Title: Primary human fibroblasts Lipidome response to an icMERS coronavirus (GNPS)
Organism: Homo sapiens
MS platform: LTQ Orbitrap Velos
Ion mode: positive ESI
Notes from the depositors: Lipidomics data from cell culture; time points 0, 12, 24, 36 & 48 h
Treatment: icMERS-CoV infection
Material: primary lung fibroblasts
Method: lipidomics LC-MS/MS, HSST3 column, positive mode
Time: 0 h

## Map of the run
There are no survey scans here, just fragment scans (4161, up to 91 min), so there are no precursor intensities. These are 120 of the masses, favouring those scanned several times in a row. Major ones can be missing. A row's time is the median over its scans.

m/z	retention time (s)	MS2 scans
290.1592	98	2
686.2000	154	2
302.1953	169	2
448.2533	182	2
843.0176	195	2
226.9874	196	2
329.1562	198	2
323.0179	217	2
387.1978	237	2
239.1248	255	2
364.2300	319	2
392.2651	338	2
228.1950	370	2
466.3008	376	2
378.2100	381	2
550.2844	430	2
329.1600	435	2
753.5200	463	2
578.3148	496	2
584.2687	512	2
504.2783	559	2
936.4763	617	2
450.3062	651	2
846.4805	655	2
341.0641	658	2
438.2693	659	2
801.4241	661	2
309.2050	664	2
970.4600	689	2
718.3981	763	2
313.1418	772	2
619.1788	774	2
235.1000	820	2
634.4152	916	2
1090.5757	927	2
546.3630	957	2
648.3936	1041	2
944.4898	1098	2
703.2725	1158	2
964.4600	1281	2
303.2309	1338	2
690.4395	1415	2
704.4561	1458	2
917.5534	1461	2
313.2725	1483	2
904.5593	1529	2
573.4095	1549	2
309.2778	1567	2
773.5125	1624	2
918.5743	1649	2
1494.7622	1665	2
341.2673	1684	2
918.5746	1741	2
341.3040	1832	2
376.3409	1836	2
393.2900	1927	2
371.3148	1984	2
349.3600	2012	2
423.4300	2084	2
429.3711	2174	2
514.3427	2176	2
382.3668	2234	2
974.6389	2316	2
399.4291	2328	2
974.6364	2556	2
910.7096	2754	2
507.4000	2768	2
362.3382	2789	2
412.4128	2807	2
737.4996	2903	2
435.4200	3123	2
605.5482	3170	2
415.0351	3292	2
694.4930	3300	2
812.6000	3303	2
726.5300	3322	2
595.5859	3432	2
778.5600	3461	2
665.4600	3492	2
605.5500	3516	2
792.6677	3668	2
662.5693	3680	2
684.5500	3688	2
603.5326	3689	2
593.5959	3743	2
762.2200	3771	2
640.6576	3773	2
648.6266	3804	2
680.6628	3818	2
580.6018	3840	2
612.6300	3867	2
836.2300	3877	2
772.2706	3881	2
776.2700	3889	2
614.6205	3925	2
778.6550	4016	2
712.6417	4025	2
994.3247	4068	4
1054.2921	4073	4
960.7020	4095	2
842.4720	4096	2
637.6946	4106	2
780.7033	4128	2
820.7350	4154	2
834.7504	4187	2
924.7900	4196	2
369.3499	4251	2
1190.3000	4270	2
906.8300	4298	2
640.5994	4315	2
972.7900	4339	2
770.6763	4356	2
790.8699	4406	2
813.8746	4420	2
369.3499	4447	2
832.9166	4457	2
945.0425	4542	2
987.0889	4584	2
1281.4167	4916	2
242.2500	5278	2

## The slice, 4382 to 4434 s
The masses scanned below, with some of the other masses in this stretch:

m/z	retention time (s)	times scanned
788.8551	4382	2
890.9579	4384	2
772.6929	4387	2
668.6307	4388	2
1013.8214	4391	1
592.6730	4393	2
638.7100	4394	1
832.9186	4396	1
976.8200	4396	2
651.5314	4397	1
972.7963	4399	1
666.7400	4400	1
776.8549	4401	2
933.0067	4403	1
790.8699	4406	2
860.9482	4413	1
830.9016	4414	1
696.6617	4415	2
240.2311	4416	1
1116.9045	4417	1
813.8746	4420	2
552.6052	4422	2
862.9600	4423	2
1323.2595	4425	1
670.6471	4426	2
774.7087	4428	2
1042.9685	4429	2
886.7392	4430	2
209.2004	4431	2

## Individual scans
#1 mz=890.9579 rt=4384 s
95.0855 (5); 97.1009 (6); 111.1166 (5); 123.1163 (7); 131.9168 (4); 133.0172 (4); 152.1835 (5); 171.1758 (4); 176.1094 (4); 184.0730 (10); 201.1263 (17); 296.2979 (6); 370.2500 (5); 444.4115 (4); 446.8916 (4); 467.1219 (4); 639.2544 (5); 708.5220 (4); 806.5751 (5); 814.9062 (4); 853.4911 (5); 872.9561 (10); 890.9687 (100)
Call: By mass alone: 123.1163 C9H15+, 111.1166 C8H15+, 97.1009 C7H13+, 95.0855 C7H11+.

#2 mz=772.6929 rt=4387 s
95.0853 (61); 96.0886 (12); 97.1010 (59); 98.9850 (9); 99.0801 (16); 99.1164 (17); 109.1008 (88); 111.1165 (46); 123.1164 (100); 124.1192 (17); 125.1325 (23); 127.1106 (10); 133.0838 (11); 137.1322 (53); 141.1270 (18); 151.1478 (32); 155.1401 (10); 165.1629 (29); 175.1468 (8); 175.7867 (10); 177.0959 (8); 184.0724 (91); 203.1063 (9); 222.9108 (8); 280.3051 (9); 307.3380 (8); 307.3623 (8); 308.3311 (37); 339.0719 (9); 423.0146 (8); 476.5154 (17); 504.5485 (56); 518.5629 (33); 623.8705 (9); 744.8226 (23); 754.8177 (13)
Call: By mass alone: 165.1629 C12H21+, 151.1478 C11H19+, 137.1322 C10H17+, 125.1325 C9H17+, 123.1164 C9H15+, 111.1165 C8H15+, 109.1008 C8H13+, 99.1164 C7H15+, 97.1010 C7H13+, 95.0853 C7H11+.

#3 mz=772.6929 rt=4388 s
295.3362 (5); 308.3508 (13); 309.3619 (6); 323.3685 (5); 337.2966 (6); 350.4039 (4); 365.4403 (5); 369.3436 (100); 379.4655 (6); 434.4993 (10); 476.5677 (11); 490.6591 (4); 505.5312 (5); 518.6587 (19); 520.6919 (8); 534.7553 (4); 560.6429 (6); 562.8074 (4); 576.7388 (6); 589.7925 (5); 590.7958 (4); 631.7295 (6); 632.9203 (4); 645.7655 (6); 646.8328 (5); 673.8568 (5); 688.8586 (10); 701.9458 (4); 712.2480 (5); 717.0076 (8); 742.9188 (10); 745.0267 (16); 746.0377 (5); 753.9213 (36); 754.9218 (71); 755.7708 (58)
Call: Ion formula probably C53H90NO2+.

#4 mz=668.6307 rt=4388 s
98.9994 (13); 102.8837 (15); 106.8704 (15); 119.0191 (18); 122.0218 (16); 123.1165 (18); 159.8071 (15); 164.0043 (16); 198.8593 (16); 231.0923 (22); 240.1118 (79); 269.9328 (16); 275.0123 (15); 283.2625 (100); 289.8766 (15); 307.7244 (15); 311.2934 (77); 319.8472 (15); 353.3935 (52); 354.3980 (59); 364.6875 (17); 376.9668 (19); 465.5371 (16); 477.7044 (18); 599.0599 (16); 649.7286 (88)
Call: Ion formula probably C45H82NO2+. A better scan would help confirm this.

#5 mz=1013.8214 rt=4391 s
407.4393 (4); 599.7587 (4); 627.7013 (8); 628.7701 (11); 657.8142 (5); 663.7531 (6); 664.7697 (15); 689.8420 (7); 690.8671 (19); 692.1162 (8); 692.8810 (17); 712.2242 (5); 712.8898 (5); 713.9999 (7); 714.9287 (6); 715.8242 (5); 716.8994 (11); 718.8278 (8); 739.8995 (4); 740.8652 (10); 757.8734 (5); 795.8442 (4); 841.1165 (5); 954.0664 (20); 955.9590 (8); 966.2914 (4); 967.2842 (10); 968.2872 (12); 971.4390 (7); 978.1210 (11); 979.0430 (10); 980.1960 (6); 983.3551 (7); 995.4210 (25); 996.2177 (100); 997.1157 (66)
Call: Ion formula probably C65H109N2O6+. This ion alone may not settle the call.

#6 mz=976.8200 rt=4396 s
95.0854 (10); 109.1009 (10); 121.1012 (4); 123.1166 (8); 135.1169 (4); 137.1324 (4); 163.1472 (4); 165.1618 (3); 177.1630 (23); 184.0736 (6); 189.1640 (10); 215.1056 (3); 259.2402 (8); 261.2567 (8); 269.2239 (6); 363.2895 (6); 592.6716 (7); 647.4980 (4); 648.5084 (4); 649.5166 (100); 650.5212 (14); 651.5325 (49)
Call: By mass alone: 123.1166 C9H15+, 109.1009 C8H13+, 95.0854 C7H11+.

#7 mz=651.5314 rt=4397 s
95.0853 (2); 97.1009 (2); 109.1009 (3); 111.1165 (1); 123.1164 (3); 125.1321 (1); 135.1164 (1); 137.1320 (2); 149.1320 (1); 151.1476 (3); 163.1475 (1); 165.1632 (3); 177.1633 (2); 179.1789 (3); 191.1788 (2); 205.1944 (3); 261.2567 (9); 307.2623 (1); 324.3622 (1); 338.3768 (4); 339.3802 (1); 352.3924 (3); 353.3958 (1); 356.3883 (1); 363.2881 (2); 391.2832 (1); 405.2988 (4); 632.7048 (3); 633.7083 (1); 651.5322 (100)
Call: Ion formula probably C43H71O4+.
Assigned peaks: m/z 95.0853 C7H11+; m/z 97.1009 C7H13+; m/z 109.1009 C8H13+; m/z 111.1165 C8H15+; m/z 123.1164 C9H15+; m/z 125.1321 C9H17+; m/z 135.1164 C10H15+; m/z 137.1320 C10H17+; m/z 149.1320 C11H17+; m/z 151.1476 C11H19+; m/z 163.1475 C12H19+; m/z 165.1632 C12H21+; m/z 177.1633 C13H21+; m/z 179.1789 C13H23+; m/z 191.1788 C14H23+; m/z 205.1944 C15H25+; m/z 261.2567 C19H33+; m/z 307.2623 C20H35O2+; m/z 363.2881 C23H39O3+; m/z 391.2832 C24H39O4+; m/z 405.2988 C25H41O4+; m/z 651.5322 precursor

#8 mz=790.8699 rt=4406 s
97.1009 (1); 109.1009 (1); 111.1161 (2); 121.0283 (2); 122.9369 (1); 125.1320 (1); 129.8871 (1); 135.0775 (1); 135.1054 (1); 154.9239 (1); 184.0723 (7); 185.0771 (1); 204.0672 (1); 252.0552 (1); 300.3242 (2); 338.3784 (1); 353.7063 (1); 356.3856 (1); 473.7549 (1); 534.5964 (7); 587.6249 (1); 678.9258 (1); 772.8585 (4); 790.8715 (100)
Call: Losses from the precursor: H2O to 772.8585. By mass alone: 125.1320 C9H17+, 111.1161 C8H15+, 109.1009 C8H13+, 97.1009 C7H13+.

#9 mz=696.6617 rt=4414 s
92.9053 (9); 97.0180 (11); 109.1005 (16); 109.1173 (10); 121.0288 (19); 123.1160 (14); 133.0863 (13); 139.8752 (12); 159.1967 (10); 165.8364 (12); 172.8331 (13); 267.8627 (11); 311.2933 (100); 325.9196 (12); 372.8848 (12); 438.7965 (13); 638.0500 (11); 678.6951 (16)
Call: Ion formula probably C47H86NO2+.

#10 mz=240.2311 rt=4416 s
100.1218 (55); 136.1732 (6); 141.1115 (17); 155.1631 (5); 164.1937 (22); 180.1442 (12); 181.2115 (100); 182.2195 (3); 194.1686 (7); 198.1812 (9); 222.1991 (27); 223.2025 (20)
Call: Ion formula probably C15H30NO+. Some main peaks are unassigned, so the spectrum may be mixed.

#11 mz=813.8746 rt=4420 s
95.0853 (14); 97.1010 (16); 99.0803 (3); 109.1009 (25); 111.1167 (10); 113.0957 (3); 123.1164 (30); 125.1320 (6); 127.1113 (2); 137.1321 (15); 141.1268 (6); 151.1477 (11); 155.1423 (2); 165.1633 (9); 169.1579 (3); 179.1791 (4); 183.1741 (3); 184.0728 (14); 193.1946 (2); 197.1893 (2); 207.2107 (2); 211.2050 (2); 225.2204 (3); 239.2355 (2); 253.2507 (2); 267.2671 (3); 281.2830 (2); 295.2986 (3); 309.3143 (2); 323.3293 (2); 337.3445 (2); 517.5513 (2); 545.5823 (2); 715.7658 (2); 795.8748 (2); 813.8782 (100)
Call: By mass alone: 165.1633 C12H21+, 151.1477 C11H19+, 137.1321 C10H17+, 125.1320 C9H17+, 123.1164 C9H15+, 111.1167 C8H15+, 109.1009 C8H13+, 99.0803 C6H11O+, 97.1010 C7H13+, 95.0853 C7H11+.

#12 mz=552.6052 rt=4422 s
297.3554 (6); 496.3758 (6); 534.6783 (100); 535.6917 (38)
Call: Ion formula probably C37H78NO+.

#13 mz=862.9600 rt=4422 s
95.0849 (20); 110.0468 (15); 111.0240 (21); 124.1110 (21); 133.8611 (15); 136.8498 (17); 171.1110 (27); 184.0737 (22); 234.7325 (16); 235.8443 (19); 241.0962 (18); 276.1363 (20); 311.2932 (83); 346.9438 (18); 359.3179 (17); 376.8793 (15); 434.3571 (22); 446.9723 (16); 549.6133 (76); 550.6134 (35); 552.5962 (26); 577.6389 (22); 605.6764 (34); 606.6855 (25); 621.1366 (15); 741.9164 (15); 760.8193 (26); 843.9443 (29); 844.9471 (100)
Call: By mass alone: 124.1110 C8H14N+, 95.0849 C7H11+.

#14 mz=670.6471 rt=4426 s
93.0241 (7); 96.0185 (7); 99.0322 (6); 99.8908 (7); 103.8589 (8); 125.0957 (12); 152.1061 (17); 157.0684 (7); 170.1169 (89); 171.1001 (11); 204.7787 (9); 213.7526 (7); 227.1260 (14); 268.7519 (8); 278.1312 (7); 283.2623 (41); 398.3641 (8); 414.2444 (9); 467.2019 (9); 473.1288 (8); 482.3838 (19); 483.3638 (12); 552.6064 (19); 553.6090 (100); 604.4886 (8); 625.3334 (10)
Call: Ion formula probably C45H84NO2+.
Assigned peaks: m/z 125.0957 C8H13O+; m/z 152.1061 C9H14NO+; m/z 170.1169 C9H16NO2+; m/z 283.2623 C18H35O2+; m/z 552.6064 C37H78NO+

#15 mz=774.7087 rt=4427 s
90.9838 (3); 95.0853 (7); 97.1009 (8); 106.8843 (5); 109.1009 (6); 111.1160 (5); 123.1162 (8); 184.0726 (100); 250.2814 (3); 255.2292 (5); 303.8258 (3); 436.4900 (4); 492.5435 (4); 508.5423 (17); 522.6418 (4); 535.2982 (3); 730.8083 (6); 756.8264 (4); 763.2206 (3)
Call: By mass alone: 123.1162 C9H15+, 111.1160 C8H15+, 109.1009 C8H13+, 97.1009 C7H13+, 95.0853 C7H11+.

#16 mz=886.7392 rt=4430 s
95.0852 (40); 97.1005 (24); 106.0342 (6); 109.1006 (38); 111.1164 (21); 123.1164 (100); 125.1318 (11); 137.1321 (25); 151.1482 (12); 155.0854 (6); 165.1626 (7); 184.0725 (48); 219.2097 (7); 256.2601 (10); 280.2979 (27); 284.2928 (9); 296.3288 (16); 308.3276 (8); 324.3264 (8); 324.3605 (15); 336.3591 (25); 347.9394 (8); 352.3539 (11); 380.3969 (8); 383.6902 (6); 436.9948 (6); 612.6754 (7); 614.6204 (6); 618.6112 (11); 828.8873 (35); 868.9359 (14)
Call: By mass alone: 165.1626 C12H21+, 155.0854 C12H11+, 151.1482 C11H19+, 137.1321 C10H17+, 125.1318 C9H17+, 123.1164 C9H15+, 111.1164 C8H15+, 109.1006 C8H13+, 97.1005 C7H13+, 95.0852 C7H11+.

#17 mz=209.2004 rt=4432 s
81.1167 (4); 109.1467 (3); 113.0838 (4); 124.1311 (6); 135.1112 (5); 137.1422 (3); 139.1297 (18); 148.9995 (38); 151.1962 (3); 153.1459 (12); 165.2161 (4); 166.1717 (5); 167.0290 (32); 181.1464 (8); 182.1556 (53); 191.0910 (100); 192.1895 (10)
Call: Composition C13H25N2+; not identified further. A better scan would help confirm this. Some main peaks are unassigned, so the spectrum may be mixed.

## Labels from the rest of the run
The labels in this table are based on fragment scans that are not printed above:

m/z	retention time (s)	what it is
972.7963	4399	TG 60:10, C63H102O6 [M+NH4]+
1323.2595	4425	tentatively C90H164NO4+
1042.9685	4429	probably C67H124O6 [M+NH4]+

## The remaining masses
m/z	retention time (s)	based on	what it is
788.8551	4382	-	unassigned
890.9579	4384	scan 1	unassigned
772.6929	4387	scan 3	tentatively C53H90NO2+
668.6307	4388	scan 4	tentatively C45H82NO2+
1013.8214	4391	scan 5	tentatively C65H109N2O6+
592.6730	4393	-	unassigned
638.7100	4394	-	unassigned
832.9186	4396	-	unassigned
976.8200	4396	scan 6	unassigned
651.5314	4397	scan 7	tentatively C43H71O4+
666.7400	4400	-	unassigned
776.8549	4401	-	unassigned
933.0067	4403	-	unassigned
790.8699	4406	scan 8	unassigned
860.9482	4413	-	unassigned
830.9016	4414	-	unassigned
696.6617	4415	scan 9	tentatively C47H86NO2+
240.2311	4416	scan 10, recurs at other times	tentatively C15H30NO+ (the spectrum may be mixed) (perhaps background, or a peak's tail)
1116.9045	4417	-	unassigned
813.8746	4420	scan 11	unassigned
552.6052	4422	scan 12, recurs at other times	tentatively C37H78NO+ (perhaps background, or a peak's tail)
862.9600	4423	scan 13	unassigned
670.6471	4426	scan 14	tentatively C45H84NO2+
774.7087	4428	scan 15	unassigned
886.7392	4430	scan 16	unassigned
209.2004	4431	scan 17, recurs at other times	probably C13H25N2+ (the spectrum may be mixed) (perhaps background, or a peak's tail)